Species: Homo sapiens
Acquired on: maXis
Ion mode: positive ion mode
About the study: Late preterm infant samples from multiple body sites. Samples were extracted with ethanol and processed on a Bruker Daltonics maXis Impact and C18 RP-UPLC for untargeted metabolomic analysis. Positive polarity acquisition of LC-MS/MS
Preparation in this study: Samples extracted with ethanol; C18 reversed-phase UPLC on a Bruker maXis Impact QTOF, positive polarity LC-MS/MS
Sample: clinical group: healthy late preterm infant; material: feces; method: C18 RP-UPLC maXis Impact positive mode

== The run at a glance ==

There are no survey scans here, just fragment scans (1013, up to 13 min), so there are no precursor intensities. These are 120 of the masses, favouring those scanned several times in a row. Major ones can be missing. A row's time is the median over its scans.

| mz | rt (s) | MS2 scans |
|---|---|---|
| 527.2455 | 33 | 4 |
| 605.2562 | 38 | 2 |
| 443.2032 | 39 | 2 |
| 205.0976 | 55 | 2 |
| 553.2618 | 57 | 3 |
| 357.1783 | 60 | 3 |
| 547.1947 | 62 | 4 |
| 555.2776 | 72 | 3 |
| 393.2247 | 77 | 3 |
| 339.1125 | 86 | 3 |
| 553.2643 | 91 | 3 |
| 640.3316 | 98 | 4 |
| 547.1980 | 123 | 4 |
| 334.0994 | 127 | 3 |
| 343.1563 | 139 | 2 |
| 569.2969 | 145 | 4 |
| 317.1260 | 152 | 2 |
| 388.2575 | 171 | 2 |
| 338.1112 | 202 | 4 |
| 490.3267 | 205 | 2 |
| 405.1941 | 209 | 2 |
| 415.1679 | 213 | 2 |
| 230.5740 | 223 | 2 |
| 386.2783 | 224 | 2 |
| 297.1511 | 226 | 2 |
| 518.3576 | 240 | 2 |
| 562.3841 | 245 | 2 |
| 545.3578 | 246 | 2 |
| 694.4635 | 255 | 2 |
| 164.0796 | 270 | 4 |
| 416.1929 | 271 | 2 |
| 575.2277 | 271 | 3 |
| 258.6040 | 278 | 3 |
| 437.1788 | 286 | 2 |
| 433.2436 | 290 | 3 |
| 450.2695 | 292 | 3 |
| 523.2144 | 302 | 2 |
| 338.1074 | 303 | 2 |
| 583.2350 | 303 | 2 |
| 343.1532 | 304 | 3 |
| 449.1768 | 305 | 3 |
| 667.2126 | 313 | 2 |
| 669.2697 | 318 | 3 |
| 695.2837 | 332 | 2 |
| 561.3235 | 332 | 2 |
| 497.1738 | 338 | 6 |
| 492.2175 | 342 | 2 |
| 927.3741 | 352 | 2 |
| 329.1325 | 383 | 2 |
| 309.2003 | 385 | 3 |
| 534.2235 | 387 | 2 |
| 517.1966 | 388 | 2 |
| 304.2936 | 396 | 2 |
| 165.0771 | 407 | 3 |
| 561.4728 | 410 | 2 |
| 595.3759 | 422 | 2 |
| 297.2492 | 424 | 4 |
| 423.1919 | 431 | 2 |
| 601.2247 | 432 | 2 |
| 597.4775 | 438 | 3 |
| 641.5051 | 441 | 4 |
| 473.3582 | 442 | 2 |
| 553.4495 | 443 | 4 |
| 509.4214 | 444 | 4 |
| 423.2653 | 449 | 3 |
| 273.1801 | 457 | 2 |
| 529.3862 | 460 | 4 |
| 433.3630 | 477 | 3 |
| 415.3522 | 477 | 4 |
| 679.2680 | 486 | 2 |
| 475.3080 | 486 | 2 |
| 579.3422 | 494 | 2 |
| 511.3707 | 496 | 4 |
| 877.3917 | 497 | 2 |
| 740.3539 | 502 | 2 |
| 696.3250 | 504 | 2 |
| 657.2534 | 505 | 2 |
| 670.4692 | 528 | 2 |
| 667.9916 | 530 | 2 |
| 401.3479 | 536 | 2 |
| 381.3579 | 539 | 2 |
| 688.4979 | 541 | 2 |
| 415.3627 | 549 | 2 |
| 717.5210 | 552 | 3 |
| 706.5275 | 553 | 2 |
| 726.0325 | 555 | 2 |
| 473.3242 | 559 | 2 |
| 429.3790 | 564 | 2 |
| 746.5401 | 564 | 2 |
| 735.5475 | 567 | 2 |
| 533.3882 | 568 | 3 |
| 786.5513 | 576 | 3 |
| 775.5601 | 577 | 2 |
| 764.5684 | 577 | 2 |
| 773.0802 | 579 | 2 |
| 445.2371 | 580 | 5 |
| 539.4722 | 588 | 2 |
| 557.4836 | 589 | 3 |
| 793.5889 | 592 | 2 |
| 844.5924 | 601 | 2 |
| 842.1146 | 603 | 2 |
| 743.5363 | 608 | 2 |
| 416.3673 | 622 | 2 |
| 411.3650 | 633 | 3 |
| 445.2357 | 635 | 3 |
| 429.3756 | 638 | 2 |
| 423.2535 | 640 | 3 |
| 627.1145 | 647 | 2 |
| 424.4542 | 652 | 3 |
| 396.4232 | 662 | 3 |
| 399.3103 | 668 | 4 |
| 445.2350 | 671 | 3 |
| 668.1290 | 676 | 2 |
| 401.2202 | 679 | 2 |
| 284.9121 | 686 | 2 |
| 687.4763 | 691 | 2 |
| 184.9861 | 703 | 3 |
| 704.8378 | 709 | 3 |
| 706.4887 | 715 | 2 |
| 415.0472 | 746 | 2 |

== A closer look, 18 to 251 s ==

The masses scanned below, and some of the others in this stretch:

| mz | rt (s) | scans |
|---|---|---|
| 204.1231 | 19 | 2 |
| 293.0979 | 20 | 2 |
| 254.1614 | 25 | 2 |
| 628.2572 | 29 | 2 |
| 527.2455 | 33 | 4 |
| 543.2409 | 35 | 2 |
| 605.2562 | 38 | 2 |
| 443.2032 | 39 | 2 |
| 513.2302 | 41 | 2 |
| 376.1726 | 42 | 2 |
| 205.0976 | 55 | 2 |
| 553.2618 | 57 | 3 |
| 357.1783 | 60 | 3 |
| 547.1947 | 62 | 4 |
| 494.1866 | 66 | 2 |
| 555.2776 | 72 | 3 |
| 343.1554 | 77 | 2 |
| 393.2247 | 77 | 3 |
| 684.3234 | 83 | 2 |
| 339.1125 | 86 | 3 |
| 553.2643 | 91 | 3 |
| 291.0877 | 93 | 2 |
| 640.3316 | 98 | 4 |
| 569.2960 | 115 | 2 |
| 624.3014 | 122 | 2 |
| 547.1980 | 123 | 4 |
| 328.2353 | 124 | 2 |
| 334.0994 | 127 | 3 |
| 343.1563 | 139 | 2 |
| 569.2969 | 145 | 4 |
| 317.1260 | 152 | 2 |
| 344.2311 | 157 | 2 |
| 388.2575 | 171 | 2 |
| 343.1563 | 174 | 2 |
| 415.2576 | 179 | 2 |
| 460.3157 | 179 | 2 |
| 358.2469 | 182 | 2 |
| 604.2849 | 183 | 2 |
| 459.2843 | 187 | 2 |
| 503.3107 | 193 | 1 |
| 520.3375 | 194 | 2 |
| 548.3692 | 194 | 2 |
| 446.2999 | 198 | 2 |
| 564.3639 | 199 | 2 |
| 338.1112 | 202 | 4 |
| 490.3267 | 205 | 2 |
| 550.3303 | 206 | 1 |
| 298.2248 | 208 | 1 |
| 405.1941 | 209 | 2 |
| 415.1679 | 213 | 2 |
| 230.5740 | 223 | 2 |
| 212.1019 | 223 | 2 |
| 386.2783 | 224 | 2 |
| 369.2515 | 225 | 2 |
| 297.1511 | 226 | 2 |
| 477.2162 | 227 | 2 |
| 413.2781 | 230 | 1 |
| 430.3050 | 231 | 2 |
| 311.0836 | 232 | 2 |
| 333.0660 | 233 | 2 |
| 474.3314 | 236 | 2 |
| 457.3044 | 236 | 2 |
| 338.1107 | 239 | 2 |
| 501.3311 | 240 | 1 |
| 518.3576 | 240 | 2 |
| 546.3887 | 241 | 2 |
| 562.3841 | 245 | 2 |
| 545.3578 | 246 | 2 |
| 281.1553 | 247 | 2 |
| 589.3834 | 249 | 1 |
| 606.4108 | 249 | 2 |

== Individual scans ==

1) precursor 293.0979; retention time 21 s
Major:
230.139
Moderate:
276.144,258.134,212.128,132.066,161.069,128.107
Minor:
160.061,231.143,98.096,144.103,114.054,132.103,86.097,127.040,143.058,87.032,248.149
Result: Composition C10H17N2O8+; not identified further. A better scan would help confirm this. Some main peaks are unassigned, so the spectrum may be mixed.

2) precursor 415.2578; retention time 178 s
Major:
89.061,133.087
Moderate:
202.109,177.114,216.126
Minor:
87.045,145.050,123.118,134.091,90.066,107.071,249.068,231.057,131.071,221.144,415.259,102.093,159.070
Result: [M+H]+ of C18H38O10, probably Nonaethylene glycol, OCCOCCOCCOCCOCCOCCOCCOCCOCCO. Class: Organooxygen compounds.
Chance of each structure for C18H38O10 [M+H]+: Nonaethylene glycol, OCCOCCOCCOCCOCCOCCOCCOCCOCCO (79%) | other (21%)

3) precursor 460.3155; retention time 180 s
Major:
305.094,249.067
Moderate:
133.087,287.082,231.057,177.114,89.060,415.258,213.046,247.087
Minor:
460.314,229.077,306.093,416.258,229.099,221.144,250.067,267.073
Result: Losses from the precursor: C2H7N to 415.258. Best ion formula, uncertain: C20H46NO10+. A better scan would help confirm this. Some main peaks are unassigned, so the spectrum may be mixed.

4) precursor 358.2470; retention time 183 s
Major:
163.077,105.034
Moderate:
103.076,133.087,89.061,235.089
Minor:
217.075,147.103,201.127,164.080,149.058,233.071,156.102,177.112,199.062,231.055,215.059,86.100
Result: [M+NH4]+ of C15H32O8; best candidate, uncertain: COCCOCCOCCOCCOCCOCCOCCO. A better scan would help confirm this.
Chance of each structure for C15H32O8 [M+NH4]+: COCCOCCOCCOCCOCCOCCOCCO (60%) | other (40%)

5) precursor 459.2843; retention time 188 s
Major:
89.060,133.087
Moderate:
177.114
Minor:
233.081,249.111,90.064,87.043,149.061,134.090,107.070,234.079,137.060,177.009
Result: Fragments: 249.111 C14H17O4+, 233.081 C13H13O4+, 177.114 C8H17O4+, 133.087 C6H13O3+, 89.060 C4H9O2+, 87.043 C4H7O2+. [M+H]+ of C20H42O11, probably decaethylene glycol, OCCOCCOCCOCCOCCOCCOCCOCCOCCOCCO. Class: Organooxygen compounds.
Chance of each structure for C20H42O11 [M+H]+: decaethylene glycol, OCCOCCOCCOCCOCCOCCOCCOCCOCCOCCO (89%) | other (11%)

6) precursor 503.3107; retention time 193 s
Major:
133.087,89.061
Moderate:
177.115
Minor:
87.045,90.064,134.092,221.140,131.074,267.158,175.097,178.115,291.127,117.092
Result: Best structure, with high confidence: undecaethylene glycol, OCCOCCOCCOCCOCCOCCOCCOCCOCCOCCOCCO (C22H46O12, [M+H]+). Class: Organooxygen compounds.
Chance of each structure for C22H46O12 [M+H]+: undecaethylene glycol, OCCOCCOCCOCCOCCOCCOCCOCCOCCOCCOCCO (96%) | other (4%)

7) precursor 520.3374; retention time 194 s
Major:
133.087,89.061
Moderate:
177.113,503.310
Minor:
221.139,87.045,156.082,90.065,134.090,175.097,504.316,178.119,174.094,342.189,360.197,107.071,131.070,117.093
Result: Appears at about the same time as scan 6, and the two masses fit one molecule, C22H46O12, as [M+H]+ there and [M+NH4]+ here. Losses from the precursor: NH3 to 503.310. Peaks explained: 503.310 C22H47O12+, 221.139 C10H21O5+, 177.113 C8H17O4+, 133.087 C6H13O3+, 89.061 C4H9O2+, 87.045 C4H7O2+. [M+NH4]+ of C22H46O12, probably undecaethylene glycol, OCCOCCOCCOCCOCCOCCOCCOCCOCCOCCOCCO. Class: Organooxygen compounds.
Chance of each structure for C22H46O12 [M+NH4]+: undecaethylene glycol, OCCOCCOCCOCCOCCOCCOCCOCCOCCOCCOCCO (84%) | other (16%)

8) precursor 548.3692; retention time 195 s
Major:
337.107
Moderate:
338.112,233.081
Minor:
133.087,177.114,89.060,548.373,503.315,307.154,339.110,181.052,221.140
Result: Composition C24H54NO12+; not identified further. A better scan would help confirm this. Some main peaks are unassigned, so the spectrum may be mixed.

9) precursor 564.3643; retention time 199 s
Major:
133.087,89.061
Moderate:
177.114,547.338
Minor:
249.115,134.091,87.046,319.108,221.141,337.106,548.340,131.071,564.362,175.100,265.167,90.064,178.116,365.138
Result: Losses from the precursor: NH3 to 547.338. Tentatively dodecaethylene glycol, OCCOCCOCCOCCOCCOCCOCCOCCOCCOCCOCCOCCO or a related isomer (C24H50O13, [M+NH4]+). A better scan would help confirm this.
Chance of each structure for C24H50O13 [M+NH4]+: dodecaethylene glycol, OCCOCCOCCOCCOCCOCCOCCOCCOCCOCCOCCOCCO (38%) | other (62%)

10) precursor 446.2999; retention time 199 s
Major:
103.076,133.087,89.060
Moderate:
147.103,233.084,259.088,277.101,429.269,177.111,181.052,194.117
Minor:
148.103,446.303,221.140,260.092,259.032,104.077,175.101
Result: [M+NH4]+ of C19H40O10, probably nonaethylene glycol monomethyl ether, COCCOCCOCCOCCOCCOCCOCCOCCOCCO. Class: Organooxygen compounds.
Chance of each structure for C19H40O10 [M+NH4]+: nonaethylene glycol monomethyl ether, COCCOCCOCCOCCOCCOCCOCCOCCOCCO (71%) | other (29%)

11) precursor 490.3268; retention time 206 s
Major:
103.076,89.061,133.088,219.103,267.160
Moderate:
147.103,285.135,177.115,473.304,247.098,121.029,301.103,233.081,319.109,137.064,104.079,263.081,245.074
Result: Losses from the precursor: NH3 to 473.304. Assigned product ions: 133.088 C6H13O3+, 103.076 C5H11O2+, 89.061 C4H9O2+. [M+NH4]+ of C21H44O11; best candidate, uncertain: COCCOCCOCCOCCOCCOCCOCCOCCOCCOCCO. Class: Organooxygen compounds.
Chance of each structure for C21H44O11 [M+NH4]+: COCCOCCOCCOCCOCCOCCOCCOCCOCCOCCO (51%) | other (49%)

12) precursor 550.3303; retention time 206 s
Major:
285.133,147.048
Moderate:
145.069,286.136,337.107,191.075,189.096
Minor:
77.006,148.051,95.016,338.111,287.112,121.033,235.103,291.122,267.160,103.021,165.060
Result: Best ion formula, uncertain: C32H49KNO4+. This ion alone may not settle the call.

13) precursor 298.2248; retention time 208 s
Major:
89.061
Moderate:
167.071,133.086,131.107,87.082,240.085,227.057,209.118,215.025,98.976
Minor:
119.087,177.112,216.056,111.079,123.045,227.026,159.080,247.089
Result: Ion C13H32NO6+, likely [M+NH4]+ of C13H28O6; structure open. A better scan would help confirm this.
Chance of each structure for C13H28O6 [M+NH4]+: 2-[2-[2-[2-(2-propoxyethoxy)ethoxy]ethoxy]ethoxy]ethanol, CCCOCCOCCOCCOCCOCCO (37%) | other (63%)

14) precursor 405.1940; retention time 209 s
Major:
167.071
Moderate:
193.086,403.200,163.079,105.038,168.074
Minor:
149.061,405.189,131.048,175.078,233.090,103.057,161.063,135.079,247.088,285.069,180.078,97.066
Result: Best ion formula, uncertain: C22H29O7+. A better scan would help confirm this.

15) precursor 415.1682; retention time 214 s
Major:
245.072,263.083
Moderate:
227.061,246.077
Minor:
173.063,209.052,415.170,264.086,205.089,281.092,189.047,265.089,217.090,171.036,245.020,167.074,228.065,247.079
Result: Best ion formula, uncertain: C30H23O2+. May be an in-source fragment. Some main peaks are unassigned, so the spectrum may be mixed.

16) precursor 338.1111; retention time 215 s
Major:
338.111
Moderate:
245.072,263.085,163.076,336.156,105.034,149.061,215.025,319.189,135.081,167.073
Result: Best ion formula, uncertain: C18H18NaO5+. The selected precursor is its M+1 isotope peak.

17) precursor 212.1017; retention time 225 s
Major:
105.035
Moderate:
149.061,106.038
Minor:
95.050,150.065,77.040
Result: [M+H]+ of C11H14O4; best candidate, uncertain: 2-(2-Hydroxyethoxy)ethyl benzoate, O=C(OCCOCCO)c1ccccc1. Class: Benzene and substituted derivatives. The selected precursor is its M+1 isotope peak.

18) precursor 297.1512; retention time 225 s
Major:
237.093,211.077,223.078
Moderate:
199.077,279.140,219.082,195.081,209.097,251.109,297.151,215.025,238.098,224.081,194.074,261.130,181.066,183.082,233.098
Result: Reads as metal adduct ion.

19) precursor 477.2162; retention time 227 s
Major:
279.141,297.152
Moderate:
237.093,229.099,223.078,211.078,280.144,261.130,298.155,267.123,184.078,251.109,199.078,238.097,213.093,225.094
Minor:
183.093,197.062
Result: Losses from the precursor: C6H12O6 to 297.152. Ion C25H33O9+, likely [M+H]+ of C25H32O9; structure open. A better scan would help confirm this.

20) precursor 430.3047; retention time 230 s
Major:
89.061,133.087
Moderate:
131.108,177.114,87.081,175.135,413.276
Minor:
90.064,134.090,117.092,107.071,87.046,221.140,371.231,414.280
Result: Losses from the precursor: NH3 to 413.276. Assigned ions: 133.087 C6H13O3+, 131.108 C7H15O2+, 89.061 C4H9O2+. [M+NH4]+ of C19H40O9; best candidate, uncertain: CCCOCCOCCOCCOCCOCCOCCOCCOCCO. Class: Organooxygen compounds.
Chance of each structure for C19H40O9 [M+NH4]+: CCCOCCOCCOCCOCCOCCOCCOCCOCCO (55%) | CC(C)OCCOCCOCCOCCOCCOCCOCCOCCO (7%) | other (38%)

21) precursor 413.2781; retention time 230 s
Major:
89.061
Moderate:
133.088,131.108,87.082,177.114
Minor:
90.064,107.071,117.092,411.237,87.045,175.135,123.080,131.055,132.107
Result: Comes out with scan 20, and together they fit one molecule, C19H40O9, as [M+NH4]+ there and [M+H]+ here. That would make the ion C19H41O9+.
Chance of each structure for C19H40O9 [M+H]+: CCCOCCOCCOCCOCCOCCOCCOCCOCCO (11%) | CC(C)OCCOCCOCCOCCOCCOCCOCCOCCO (4%) | other (85%)

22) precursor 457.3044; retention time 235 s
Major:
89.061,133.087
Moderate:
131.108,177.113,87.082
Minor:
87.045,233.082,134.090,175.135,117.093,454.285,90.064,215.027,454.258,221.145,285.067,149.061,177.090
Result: Ion C21H45O10+, likely [M+H]+ of C21H44O10; structure open. Class: Organooxygen compounds.
Chance of each structure for C21H44O10 [M+H]+: CCCOCCOCCOCCOCCOCCOCCOCCOCCOCCO (21%) | CC(C)OCCOCCOCCOCCOCCOCCOCCOCCOCCO (9%) | other (70%)

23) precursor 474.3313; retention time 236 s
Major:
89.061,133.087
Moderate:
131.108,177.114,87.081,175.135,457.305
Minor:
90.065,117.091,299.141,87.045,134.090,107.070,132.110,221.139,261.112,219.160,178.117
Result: Elutes with scan 22, and together they fit one molecule, C21H44O10, as [M+H]+ there and [M+NH4]+ here. The ion is then C21H48NO10+.

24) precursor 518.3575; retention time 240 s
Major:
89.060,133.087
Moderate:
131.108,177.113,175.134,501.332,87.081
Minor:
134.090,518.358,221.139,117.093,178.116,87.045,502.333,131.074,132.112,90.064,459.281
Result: Ion C23H52NO11+, likely [M+NH4]+ of C23H48O11; structure open. Class: Organooxygen compounds.
Chance of each structure for C23H48O11 [M+NH4]+: CCCOCCOCCOCCOCCOCCOCCOCCOCCOCCOCCO (22%) | CC(C)OCCOCCOCCOCCOCCOCCOCCOCCOCCOCCO (18%) | other (60%)

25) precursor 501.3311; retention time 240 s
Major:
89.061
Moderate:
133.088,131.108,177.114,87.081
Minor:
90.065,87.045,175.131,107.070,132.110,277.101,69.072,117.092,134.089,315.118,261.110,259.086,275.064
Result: Appears at about the same time as scan 24, and together they fit one molecule, C23H48O11, as [M+NH4]+ there and [M+H]+ here. The ion is then C23H49O11+.

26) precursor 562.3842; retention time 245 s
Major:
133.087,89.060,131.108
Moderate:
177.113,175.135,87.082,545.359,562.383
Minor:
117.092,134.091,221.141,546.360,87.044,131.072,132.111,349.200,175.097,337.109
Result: Losses from the precursor: NH3 to 545.359. Best ion formula, uncertain: C25H56NO12+. A better scan would help confirm this.
Chance of each structure for C25H52O12 [M+NH4]+: CCCOCCOCCOCCOCCOCCOCCOCCOCCOCCOCCOCCO (22%) | other (78%)

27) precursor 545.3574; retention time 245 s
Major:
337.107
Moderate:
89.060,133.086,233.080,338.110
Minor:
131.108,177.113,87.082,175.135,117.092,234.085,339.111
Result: Best ion formula, uncertain: C25H53O12+. This ion alone may not settle the call. Some main peaks are unassigned, so the spectrum may be mixed.

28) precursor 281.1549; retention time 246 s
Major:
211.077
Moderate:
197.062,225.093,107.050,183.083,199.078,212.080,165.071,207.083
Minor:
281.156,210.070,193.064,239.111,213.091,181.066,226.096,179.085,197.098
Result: Losses from the precursor: C4H8 to 225.093. Assigned ions: 225.093 C15H13O2+, 211.077 C14H11O2+, 199.078 C13H11O2+, 197.062 C13H9O2+, 183.083 C13H11O+, 107.050 C7H7O+. Ion C19H21O2+, likely [M+H]+ of C19H20O2; structure open.
Chance of each structure for C19H20O2 [M+H]+: Oc1ccc2cc1-c1cc(ccc1O)CCCC=CCC2 (in silico) (7%) | Oc1ccc2cc1Oc1ccc(cc1)CCCC=CCC2 (4%) | other (89%)

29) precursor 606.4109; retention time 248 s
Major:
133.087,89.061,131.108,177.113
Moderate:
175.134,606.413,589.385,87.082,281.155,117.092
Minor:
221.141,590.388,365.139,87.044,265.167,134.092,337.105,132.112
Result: Losses from the precursor: NH3 to 589.385. Ion C27H60NO13+, likely [M+NH4]+ of C27H56O13; structure open. Class: Organooxygen compounds. A better scan would help confirm this.
Chance of each structure for C27H56O13 [M+NH4]+: CCCOCCOCCOCCOCCOCCOCCOCCOCCOCCOCCOCCOCCO (23%) | CC(C)OCCOCCOCCOCCOCCOCCOCCOCCOCCOCCOCCOCCO (19%) | other (58%)

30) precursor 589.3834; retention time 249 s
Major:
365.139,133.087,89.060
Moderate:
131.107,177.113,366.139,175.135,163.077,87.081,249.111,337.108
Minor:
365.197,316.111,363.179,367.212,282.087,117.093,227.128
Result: Elutes with scan 29, and together they fit one molecule, C27H56O13, as [M+NH4]+ there and [M+H]+ here. That would make the ion C27H57O13+.

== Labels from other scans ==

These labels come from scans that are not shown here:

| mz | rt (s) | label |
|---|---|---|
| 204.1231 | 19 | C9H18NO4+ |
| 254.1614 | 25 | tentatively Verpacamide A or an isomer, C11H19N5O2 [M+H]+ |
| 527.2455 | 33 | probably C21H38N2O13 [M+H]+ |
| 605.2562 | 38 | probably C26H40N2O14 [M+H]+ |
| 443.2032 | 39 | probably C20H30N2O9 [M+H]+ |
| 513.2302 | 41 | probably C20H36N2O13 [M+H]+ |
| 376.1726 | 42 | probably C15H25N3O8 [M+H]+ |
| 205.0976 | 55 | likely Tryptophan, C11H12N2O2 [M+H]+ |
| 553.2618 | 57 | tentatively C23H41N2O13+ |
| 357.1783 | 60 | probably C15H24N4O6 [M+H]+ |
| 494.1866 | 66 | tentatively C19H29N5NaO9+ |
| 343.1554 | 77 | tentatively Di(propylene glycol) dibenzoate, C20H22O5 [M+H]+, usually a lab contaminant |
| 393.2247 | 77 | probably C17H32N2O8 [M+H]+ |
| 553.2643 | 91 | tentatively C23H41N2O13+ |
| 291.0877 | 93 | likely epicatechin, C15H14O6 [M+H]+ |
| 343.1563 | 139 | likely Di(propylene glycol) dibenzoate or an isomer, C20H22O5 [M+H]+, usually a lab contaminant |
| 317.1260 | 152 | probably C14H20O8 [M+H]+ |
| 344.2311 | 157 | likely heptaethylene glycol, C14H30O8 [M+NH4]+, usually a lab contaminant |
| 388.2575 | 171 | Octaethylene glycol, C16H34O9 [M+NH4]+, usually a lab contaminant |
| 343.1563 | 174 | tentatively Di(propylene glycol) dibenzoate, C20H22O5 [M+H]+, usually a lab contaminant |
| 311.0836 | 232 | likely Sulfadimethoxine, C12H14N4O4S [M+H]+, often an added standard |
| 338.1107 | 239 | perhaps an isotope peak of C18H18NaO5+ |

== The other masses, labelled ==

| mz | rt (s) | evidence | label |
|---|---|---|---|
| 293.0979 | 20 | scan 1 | probably C10H17N2O8+ (the spectrum may be mixed) |
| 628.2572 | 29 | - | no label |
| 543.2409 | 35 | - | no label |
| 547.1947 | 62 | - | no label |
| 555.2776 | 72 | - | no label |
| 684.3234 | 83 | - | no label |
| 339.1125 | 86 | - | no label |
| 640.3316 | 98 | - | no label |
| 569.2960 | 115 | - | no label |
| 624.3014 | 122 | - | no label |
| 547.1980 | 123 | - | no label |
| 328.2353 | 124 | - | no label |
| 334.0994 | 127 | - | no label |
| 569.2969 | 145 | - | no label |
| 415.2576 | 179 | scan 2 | likely Nonaethylene glycol, C18H38O10 [M+H]+, usually a lab contaminant |
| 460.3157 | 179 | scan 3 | tentatively C20H46NO10+ (the spectrum may be mixed) |
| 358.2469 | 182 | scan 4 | tentatively COCCOCCOCCOCCOCCOCCOCCO, C15H32O8 [M+NH4]+, usually a lab contaminant |
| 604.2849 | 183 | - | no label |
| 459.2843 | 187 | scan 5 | likely decaethylene glycol, C20H42O11 [M+H]+, usually a lab contaminant |
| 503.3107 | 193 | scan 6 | undecaethylene glycol, C22H46O12 [M+H]+, usually a lab contaminant |
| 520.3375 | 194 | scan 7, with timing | probably [M+NH4]+ of the molecule that gives 503.3107 (undecaethylene glycol), usually a lab contaminant |
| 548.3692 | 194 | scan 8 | probably C24H54NO12+ (the spectrum may be mixed) |
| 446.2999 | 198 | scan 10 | likely nonaethylene glycol monomethyl ether, C19H40O10 [M+NH4]+, usually a lab contaminant |
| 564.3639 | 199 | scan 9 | tentatively dodecaethylene glycol or an isomer, C24H50O13 [M+NH4]+, usually a lab contaminant |
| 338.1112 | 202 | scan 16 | perhaps an isotope peak of C18H18NaO5+ |
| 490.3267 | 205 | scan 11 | tentatively COCCOCCOCCOCCOCCOCCOCCOCCOCCOCCO, C21H44O11 [M+NH4]+, usually a lab contaminant |
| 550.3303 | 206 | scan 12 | tentatively C32H49KNO4+ |
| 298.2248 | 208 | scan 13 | probably C13H28O6 [M+NH4]+, in a PEG-type series, so probably a contaminant |
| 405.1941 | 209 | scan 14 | tentatively C22H29O7+ |
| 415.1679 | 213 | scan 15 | tentatively C30H23O2+ (the spectrum may be mixed) |
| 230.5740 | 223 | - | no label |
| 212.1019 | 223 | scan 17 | perhaps an isotope peak of C11H15O4+ |
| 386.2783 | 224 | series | probably a PEG-type polymer or detergent, one of a series 44.026 Da apart in neutral mass |
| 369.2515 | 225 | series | probably a PEG-type polymer or detergent, one of a series 44.026 Da apart in neutral mass |
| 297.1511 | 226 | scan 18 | probably a metal adduct ion |
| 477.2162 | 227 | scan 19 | probably C25H32O9 [M+H]+ |
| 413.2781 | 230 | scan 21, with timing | probably [M+H]+ of the molecule that gives 430.3050 (tentatively CCCOCCOCCOCCOCCOCCOCCOCCOCCO), usually a lab contaminant |
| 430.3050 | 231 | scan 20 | tentatively CCCOCCOCCOCCOCCOCCOCCOCCOCCO, C19H40O9 [M+NH4]+, usually a lab contaminant |
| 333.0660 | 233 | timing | probably [M+Na]+ of the molecule that gives 311.0836 (likely Sulfadimethoxine), often an added standard |
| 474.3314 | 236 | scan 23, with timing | probably [M+NH4]+ of the molecule that gives 457.3044 (C21H44O10), in a PEG-type series, so probably a contaminant |
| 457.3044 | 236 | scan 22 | probably C21H44O10 [M+H]+, in a PEG-type series, so probably a contaminant |
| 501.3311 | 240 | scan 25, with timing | probably [M+H]+ of the molecule that gives 518.3576 (C23H48O11), in a PEG-type series, so probably a contaminant |
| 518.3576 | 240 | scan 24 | probably C23H48O11 [M+NH4]+, in a PEG-type series, so probably a contaminant |
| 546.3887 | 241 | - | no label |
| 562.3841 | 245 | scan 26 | tentatively C25H56NO12+, in a PEG-type series, so probably a contaminant |
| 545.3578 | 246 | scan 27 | tentatively C25H53O12+ (the spectrum may be mixed), in a PEG-type series, so probably a contaminant |
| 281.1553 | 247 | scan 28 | probably C19H20O2 [M+H]+ |
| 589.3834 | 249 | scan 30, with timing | probably [M+H]+ of the molecule that gives 606.4108 (C27H56O13), in a PEG-type series, so probably a contaminant |
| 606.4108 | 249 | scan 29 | probably C27H56O13 [M+NH4]+, in a PEG-type series, so probably a contaminant |

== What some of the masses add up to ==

- At 193 s, 2 masses probably come from one molecule, undecaethylene glycol (C22H46O12), usually a lab contaminant: 503.3107 [M+H]+ and 520.3375 [M+NH4]+.
- At 231 s, 2 masses probably come from one molecule, tentatively CCCOCCOCCOCCOCCOCCOCCOCCOCCO (C19H40O9), usually a lab contaminant: 430.3050 [M+NH4]+ and 413.2781 [M+H]+.
- At 232 s, 2 masses probably come from one molecule, likely Sulfadimethoxine (C12H14N4O4S), often an added standard: 311.0836 [M+H]+ and 333.0660 [M+Na]+.
- At 236 s, 2 masses probably come from one molecule, C21H44O10, in a PEG-type series, so probably a contaminant: 457.3044 [M+H]+ and 474.3314 [M+NH4]+.
- At 240 s, 2 masses probably come from one molecule, C23H48O11, in a PEG-type series, so probably a contaminant: 518.3576 [M+NH4]+ and 501.3311 [M+H]+.
- At 249 s, 2 masses probably come from one molecule, C27H56O13, in a PEG-type series, so probably a contaminant: 606.4108 [M+NH4]+ and 589.3834 [M+H]+.